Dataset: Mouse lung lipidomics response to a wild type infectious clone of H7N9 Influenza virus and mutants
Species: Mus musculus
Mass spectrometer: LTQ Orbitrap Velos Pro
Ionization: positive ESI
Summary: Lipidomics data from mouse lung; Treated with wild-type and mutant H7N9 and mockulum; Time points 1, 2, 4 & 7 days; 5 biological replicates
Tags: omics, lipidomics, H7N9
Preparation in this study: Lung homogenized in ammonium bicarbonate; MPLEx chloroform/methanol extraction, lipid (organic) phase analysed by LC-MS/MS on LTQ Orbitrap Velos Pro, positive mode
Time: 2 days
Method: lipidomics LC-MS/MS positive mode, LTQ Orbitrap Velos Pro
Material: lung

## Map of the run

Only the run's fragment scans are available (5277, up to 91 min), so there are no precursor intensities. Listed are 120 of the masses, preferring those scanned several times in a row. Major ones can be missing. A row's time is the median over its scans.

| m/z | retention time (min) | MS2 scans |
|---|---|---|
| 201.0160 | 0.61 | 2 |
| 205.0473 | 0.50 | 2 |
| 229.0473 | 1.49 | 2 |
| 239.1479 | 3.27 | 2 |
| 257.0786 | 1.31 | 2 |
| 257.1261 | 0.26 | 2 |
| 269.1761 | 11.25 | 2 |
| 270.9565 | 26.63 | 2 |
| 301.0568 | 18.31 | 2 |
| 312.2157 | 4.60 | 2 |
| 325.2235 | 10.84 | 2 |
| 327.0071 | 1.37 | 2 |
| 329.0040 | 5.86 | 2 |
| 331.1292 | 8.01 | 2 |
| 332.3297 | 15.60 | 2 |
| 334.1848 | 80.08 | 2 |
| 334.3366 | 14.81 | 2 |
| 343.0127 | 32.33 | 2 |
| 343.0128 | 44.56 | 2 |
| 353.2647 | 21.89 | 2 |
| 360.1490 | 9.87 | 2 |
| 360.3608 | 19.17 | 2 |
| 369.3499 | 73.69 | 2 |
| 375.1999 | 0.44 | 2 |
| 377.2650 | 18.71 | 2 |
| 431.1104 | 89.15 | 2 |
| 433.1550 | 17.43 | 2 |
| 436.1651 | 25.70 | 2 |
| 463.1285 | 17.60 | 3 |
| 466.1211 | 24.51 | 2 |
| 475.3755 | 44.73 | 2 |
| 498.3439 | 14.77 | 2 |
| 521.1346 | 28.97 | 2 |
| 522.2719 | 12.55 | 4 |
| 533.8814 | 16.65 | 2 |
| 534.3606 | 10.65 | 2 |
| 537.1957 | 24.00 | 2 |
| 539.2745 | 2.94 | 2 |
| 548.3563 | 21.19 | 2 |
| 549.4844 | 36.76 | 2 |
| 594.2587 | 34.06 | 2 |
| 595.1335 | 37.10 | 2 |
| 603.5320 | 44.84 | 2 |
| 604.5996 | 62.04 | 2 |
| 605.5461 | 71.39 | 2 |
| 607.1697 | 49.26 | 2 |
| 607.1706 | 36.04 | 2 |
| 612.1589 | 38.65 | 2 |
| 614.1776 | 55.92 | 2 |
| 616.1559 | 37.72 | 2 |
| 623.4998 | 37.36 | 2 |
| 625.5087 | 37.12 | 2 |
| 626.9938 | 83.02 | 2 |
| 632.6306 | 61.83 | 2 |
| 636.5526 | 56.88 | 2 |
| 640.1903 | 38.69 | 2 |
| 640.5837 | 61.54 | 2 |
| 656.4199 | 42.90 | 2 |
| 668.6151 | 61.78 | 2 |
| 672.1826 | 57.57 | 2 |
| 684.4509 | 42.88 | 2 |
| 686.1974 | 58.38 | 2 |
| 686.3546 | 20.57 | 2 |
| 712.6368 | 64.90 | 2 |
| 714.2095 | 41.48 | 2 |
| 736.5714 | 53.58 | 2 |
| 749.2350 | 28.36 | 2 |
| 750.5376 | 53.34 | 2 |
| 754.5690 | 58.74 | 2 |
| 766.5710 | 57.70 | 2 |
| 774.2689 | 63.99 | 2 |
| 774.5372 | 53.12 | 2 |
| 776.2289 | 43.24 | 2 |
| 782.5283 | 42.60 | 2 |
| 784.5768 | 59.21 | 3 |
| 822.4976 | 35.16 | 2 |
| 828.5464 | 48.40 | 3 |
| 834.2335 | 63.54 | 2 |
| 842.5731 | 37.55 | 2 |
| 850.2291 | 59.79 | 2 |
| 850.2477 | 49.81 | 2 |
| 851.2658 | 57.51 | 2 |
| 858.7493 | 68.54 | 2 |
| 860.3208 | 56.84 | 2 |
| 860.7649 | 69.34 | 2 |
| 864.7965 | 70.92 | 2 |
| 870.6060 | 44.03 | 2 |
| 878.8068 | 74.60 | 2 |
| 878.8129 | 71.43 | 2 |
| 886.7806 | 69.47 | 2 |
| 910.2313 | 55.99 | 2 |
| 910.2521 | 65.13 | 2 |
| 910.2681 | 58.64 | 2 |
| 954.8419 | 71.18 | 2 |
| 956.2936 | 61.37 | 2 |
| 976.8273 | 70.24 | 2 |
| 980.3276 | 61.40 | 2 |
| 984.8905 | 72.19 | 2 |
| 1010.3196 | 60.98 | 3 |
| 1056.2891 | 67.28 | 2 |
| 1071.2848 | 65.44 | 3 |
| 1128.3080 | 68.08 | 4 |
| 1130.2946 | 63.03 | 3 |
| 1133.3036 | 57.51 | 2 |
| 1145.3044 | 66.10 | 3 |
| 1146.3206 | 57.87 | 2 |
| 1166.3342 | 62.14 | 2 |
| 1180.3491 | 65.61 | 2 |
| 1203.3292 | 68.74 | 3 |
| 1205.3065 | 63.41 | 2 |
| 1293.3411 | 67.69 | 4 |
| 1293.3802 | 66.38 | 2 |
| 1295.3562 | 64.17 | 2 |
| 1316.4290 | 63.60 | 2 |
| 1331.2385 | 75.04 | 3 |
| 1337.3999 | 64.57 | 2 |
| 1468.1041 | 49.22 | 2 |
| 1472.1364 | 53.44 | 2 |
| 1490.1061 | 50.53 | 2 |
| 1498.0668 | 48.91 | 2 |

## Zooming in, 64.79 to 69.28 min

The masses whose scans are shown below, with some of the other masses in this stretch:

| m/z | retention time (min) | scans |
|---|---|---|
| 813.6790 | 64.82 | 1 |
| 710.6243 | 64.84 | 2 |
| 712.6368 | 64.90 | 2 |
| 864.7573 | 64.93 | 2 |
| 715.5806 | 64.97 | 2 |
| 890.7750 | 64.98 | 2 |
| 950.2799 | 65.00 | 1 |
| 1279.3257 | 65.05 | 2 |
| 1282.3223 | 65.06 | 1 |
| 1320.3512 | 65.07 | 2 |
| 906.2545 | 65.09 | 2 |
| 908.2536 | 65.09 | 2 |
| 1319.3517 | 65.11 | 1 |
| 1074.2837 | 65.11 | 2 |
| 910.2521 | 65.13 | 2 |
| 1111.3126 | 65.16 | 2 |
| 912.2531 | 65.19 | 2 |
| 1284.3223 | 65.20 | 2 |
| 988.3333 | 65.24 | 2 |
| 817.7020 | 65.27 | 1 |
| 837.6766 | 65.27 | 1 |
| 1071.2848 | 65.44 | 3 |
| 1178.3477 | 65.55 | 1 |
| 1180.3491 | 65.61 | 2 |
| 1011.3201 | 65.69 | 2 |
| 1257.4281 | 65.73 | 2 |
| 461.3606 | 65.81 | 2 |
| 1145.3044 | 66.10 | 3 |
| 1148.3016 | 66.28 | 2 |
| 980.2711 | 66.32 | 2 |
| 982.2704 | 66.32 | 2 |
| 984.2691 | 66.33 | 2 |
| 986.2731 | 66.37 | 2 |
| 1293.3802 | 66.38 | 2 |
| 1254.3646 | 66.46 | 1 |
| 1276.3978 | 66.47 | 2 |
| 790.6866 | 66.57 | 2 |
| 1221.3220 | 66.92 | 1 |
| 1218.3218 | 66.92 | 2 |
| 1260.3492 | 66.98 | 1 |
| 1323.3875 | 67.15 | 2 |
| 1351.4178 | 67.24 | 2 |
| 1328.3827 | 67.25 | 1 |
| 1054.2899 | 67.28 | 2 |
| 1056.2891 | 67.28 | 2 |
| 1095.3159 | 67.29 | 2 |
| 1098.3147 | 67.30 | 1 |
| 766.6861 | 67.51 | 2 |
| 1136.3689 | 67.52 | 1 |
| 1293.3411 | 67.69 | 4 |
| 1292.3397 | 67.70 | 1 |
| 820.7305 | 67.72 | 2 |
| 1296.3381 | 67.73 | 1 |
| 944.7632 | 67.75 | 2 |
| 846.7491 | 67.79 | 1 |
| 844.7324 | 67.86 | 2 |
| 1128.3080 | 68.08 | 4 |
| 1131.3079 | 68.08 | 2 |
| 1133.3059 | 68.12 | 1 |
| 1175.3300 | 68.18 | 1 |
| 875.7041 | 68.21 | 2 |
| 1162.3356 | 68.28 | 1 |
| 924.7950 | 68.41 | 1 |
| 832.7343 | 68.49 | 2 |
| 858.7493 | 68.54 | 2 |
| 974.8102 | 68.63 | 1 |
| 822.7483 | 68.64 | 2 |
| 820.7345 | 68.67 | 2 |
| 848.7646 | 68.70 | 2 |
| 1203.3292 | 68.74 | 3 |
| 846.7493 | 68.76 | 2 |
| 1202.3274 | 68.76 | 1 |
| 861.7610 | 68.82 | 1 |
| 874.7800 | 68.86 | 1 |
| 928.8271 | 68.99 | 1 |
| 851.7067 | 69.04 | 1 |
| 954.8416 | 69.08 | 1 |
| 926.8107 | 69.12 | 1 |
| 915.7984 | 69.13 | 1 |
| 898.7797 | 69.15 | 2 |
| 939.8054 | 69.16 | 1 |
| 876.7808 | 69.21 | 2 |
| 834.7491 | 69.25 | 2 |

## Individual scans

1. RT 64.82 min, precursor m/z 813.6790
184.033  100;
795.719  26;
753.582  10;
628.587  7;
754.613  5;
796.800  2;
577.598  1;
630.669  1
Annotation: Ion formula probably C47H94N2O6P+. Another ion of the same compound would help confirm this.

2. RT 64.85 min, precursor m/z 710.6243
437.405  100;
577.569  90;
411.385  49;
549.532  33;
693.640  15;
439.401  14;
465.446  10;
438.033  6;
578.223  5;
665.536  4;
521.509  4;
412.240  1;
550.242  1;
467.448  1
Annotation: Ion formula C43H84NO6+; adduct and structure open. This scan alone may not settle the call.

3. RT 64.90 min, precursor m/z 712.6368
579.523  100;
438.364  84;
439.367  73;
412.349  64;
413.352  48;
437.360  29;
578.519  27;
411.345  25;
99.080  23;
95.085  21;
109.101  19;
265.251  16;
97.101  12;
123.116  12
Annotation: Ion formula probably C43H86NO6+.

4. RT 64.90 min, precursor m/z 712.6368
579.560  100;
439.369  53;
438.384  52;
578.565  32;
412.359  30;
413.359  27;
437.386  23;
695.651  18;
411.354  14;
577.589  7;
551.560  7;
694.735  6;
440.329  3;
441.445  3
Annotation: Ion formula probably C43H86NO6+. This scan alone may not settle the call.

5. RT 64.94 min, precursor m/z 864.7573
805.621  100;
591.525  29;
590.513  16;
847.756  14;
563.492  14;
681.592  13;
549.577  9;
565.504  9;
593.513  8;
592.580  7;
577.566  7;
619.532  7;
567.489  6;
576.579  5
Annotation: Ion formula probably C53H102NO7+. Another ion of the same compound would help confirm this. Much of the strong signal is not assigned to this ion.

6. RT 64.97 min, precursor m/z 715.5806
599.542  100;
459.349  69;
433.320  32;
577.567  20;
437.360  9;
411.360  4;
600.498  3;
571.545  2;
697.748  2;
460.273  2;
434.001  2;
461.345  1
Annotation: Ion formula C43H80NaO6+; adduct and structure open. This scan alone may not settle the call.

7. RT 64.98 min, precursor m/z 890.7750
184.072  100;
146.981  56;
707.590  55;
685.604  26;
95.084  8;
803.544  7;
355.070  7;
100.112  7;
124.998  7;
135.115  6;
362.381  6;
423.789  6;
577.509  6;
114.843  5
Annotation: Low-mass fragments fit 100.112 C6H14N+, 95.084 C7H11+.

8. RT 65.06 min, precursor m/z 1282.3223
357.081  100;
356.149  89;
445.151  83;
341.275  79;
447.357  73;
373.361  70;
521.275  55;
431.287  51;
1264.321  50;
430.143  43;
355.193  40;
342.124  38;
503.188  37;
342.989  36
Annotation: Ion formula probably C63H58Cl2N9O17+. Estimated probability 0.85.
Assigned peaks:
- 1264.321: C63H56Cl2N9O16+
- 341.275: C15H33N8O+

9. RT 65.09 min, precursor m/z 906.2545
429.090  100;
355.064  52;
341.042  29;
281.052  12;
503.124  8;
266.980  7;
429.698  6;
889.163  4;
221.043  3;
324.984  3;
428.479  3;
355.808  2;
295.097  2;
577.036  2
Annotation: Reads as siloxane background ion. Estimated probability 0.95.

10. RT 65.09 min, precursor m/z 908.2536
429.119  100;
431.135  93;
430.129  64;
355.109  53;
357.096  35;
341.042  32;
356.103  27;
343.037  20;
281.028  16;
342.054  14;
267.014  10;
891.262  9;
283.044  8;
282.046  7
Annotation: Reads as siloxane background ion. This scan alone may not settle the call. Estimated probability 0.93.

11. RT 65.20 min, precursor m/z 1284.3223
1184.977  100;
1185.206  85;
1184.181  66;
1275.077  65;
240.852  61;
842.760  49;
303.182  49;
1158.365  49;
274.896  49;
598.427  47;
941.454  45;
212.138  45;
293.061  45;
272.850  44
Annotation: Ion formula probably C63H58Cl2N9O17+. The selected precursor is its M+2 isotope peak.

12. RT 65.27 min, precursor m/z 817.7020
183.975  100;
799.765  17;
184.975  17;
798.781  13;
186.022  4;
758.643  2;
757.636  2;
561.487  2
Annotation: Ion formula probably C47H96N2O6P+. The selected precursor is its M+2 isotope peak.

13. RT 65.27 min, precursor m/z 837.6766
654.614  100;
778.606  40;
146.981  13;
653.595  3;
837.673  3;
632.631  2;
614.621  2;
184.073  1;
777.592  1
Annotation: Likely the lipid SM 42:1;O2 (C47H95N2O6P, [M+Na]+). Estimated probability 0.83.
Assigned peaks:
- 837.673: precursor
- 778.606: C44H86NNaO6P+
- 146.981: C2H5NaO4P+

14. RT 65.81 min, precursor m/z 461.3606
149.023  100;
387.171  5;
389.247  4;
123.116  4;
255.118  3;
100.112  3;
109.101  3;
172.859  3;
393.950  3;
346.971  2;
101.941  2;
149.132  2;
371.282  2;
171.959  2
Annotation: Likely formula C29H48O4 ([M+H]+, ion C29H49O4+). Estimated probability 0.85. Class: Benzene and substituted derivatives. This scan alone may not settle the call.
Candidates for C29H48O4 [M+H]+, with the chance of each:
- 13% 1-O-decyl 2-O-undecyl benzene-1,2-dicarboxylate, CCCCCCCCCCCOC(=O)c1ccccc1C(=O)OCCCCCCCCCC
- 8% 2-henicosoxycarbonylbenzoic acid, CCCCCCCCCCCCCCCCCCCCCOC(=O)c1ccccc1C(=O)O
- 79% not listed
Assigned peaks:
- 149.023: C8H5O3+

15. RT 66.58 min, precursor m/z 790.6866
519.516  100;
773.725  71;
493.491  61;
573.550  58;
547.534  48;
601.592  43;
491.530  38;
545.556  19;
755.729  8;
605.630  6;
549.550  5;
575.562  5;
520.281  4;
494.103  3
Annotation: Ion formula C49H92NO6+; adduct and structure open. This scan alone may not settle the call.

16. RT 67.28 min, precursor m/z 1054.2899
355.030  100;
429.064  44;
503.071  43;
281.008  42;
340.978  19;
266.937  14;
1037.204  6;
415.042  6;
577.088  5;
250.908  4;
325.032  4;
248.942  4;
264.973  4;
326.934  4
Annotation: Reads as siloxane background ion. This scan alone may not settle the call. Estimated probability 0.93.

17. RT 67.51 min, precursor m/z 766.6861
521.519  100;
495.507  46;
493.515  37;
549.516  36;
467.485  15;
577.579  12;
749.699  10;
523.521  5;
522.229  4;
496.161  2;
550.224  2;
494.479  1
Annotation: Ion formula C47H92NO6+; adduct and structure open. This scan alone may not settle the call.

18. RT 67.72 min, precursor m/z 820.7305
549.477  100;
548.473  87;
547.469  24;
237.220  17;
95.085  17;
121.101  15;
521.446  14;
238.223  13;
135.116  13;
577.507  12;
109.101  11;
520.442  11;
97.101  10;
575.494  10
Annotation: Ion formula probably C51H98NO6+. This scan alone may not settle the call.

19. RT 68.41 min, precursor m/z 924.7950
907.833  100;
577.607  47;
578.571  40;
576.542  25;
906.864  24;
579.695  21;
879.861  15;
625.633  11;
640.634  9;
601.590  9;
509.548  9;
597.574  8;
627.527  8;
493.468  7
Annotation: Ion formula probably C59H106NO6+.

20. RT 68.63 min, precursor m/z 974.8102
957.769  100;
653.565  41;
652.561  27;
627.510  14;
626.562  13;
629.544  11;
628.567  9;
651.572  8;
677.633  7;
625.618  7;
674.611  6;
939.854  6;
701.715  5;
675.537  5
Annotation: Ion formula probably C63H108NO6+.

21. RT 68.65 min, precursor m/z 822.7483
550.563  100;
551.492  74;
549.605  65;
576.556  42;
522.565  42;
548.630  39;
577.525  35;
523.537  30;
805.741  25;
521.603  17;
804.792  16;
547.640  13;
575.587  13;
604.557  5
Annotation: Ion formula probably C51H100NO6+.

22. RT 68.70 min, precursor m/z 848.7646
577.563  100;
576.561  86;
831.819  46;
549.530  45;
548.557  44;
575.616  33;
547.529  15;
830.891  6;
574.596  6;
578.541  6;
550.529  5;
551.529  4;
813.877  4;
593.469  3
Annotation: Ion formula probably C53H102NO6+.

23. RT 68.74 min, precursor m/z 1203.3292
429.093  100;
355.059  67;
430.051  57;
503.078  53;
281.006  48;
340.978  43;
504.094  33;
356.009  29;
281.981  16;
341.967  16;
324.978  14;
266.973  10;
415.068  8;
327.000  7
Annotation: Reads as siloxane background ion. This scan alone may not settle the call. Estimated probability 0.93.

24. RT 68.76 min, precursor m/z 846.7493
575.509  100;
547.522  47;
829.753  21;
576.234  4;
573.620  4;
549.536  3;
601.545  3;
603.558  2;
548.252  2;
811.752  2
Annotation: Ion formula probably C53H100NO6+. Estimated probability 0.51.
Assigned peaks:
- 829.753: C53H99NO5+•

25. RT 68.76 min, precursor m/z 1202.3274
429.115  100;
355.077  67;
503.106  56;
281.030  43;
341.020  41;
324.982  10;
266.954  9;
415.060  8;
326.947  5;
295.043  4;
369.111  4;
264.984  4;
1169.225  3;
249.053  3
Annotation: Reads as siloxane background ion. This scan alone may not settle the call. Estimated probability 0.93.

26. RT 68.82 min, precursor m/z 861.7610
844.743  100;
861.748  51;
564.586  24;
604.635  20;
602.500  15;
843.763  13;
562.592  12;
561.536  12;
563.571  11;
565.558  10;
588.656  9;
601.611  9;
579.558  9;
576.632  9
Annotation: Ion formula probably C53H101N2O6+. Another ion of the same compound would help confirm this.

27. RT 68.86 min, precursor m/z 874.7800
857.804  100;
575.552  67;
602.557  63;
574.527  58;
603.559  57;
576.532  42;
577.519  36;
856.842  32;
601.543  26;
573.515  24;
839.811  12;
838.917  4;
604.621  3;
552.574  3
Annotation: Ion formula probably C55H104NO6+.

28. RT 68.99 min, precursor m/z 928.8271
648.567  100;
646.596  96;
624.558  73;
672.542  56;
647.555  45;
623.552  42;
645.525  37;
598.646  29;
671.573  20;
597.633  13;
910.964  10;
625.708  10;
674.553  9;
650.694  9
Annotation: Ion formula probably C59H110NO6+.

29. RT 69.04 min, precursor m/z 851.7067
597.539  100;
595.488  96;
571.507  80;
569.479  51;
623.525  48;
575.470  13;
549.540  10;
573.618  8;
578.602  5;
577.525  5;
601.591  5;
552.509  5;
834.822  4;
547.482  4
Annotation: Ion formula probably C53H96NaO6+. This scan alone may not settle the call. Estimated probability 0.87.
Assigned peaks:
- 623.525: C38H71O6+
- 571.507: C38H67O3+
- 569.479: C34H65O6+
- 549.540: C40H69+
- 547.482: C37H64NaO+

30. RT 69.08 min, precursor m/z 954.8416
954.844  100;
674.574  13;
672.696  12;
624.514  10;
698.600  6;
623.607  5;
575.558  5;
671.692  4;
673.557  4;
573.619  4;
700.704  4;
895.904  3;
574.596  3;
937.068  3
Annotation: Ion formula probably C61H112NO6+. Estimated probability 0.76.
Assigned peaks:
- 954.844: precursor
- 673.557: C42H75NO5+•
- 672.696: C46H90NO+
- 624.514: C37H70NO6+
- 623.607: C44H79O+

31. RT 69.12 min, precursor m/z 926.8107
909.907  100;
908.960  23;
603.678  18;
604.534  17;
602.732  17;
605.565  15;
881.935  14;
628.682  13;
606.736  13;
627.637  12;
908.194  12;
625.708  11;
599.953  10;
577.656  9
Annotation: Ion formula probably C59H108NO6+.

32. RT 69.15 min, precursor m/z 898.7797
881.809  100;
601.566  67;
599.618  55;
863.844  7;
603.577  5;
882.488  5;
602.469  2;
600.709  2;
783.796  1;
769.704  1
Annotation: Ion formula probably C57H104NO6+. This scan alone may not settle the call.

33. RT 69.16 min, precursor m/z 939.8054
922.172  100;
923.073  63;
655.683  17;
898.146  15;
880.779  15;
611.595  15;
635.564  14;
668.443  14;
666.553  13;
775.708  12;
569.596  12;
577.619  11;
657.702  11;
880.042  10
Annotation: Ion formula C59H107N2O6+; adduct and structure open. Another ion of the same compound would help confirm this.

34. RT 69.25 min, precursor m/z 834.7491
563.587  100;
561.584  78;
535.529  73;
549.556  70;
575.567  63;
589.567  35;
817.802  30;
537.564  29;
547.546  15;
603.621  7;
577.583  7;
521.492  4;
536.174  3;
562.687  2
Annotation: Ion formula probably C52H100NO6+.

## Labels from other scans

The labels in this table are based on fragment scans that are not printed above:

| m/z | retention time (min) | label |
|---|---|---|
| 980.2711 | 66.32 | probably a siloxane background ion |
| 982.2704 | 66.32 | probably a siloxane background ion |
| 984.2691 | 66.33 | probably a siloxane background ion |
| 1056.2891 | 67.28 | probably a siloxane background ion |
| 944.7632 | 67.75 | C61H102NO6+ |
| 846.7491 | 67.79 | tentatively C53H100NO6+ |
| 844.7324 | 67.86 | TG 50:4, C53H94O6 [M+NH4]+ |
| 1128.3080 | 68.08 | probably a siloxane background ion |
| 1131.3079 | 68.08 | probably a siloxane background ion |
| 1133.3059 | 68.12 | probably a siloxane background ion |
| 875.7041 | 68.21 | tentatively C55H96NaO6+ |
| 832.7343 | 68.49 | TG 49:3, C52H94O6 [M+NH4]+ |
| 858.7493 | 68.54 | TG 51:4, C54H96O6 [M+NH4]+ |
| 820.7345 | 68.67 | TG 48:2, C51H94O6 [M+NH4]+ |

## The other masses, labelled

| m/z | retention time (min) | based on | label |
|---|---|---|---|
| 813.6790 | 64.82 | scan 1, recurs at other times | tentatively C47H94N2O6P+ (perhaps background, or a peak's tail) |
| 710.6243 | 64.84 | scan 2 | probably C43H84NO6+ |
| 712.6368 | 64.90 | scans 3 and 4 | tentatively C43H86NO6+ |
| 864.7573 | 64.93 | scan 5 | tentatively C53H102NO7+ (the spectrum may be mixed) |
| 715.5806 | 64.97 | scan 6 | probably C43H80NaO6+ |
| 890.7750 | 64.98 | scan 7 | unknown |
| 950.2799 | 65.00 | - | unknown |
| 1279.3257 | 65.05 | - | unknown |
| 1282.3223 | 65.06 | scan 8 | tentatively C63H58Cl2N9O17+ |
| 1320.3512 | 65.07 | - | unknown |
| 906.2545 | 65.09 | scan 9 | probably a siloxane background ion |
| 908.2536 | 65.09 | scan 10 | probably a siloxane background ion |
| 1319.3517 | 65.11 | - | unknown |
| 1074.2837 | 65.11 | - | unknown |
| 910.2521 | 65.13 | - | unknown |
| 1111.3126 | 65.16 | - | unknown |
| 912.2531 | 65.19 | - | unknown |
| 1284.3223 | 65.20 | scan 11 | perhaps an isotope peak of C63H58Cl2N9O17+ |
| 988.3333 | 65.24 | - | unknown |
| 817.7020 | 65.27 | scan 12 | perhaps an isotope peak of C47H96N2O6P+ |
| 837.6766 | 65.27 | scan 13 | likely SM 42:1;O2, C47H95N2O6P [M+Na]+ |
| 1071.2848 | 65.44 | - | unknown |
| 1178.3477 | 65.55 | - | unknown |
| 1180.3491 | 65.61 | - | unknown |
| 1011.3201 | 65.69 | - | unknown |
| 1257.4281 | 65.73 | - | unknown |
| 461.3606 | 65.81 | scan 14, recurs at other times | probably C29H48O4 [M+H]+ (perhaps background, or a peak's tail) |
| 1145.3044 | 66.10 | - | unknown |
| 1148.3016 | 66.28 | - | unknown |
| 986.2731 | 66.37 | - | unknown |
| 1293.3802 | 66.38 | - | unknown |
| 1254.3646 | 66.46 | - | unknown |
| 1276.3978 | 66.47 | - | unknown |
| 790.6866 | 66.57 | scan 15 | probably C49H92NO6+ |
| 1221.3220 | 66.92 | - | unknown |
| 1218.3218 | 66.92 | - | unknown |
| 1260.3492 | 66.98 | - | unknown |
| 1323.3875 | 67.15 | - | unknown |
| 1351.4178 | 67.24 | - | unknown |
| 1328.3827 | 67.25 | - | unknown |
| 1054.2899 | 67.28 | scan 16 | probably a siloxane background ion |
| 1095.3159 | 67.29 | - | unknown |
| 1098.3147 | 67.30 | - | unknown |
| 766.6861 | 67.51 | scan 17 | probably C47H92NO6+ |
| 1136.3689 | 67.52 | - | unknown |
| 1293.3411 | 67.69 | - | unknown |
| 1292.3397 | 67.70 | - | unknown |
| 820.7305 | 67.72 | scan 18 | tentatively C51H98NO6+ |
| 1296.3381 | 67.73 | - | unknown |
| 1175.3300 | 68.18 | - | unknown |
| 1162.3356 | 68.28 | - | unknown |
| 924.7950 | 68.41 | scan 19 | tentatively C59H106NO6+ |
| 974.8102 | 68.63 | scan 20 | tentatively C63H108NO6+ |
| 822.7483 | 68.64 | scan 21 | tentatively C51H100NO6+ |
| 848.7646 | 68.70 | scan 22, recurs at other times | tentatively C53H102NO6+ (perhaps background, or a peak's tail) |
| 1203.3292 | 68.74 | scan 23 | probably a siloxane background ion |
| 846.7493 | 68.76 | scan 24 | tentatively C53H100NO6+ |
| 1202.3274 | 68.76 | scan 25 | probably a siloxane background ion |
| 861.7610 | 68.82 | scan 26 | tentatively C53H101N2O6+ |
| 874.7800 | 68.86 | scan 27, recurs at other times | tentatively C55H104NO6+ (perhaps background, or a peak's tail) |
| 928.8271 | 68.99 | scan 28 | tentatively C59H110NO6+ |
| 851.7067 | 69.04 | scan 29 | tentatively C53H96NaO6+ |
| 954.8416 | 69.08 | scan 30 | tentatively C61H112NO6+ |
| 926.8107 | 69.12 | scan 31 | tentatively C59H108NO6+ |
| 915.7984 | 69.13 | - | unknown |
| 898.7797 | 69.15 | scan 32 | tentatively C57H104NO6+ |
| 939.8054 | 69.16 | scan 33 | probably C59H107N2O6+ |
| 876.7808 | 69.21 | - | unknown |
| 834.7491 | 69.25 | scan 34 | tentatively C52H100NO6+ |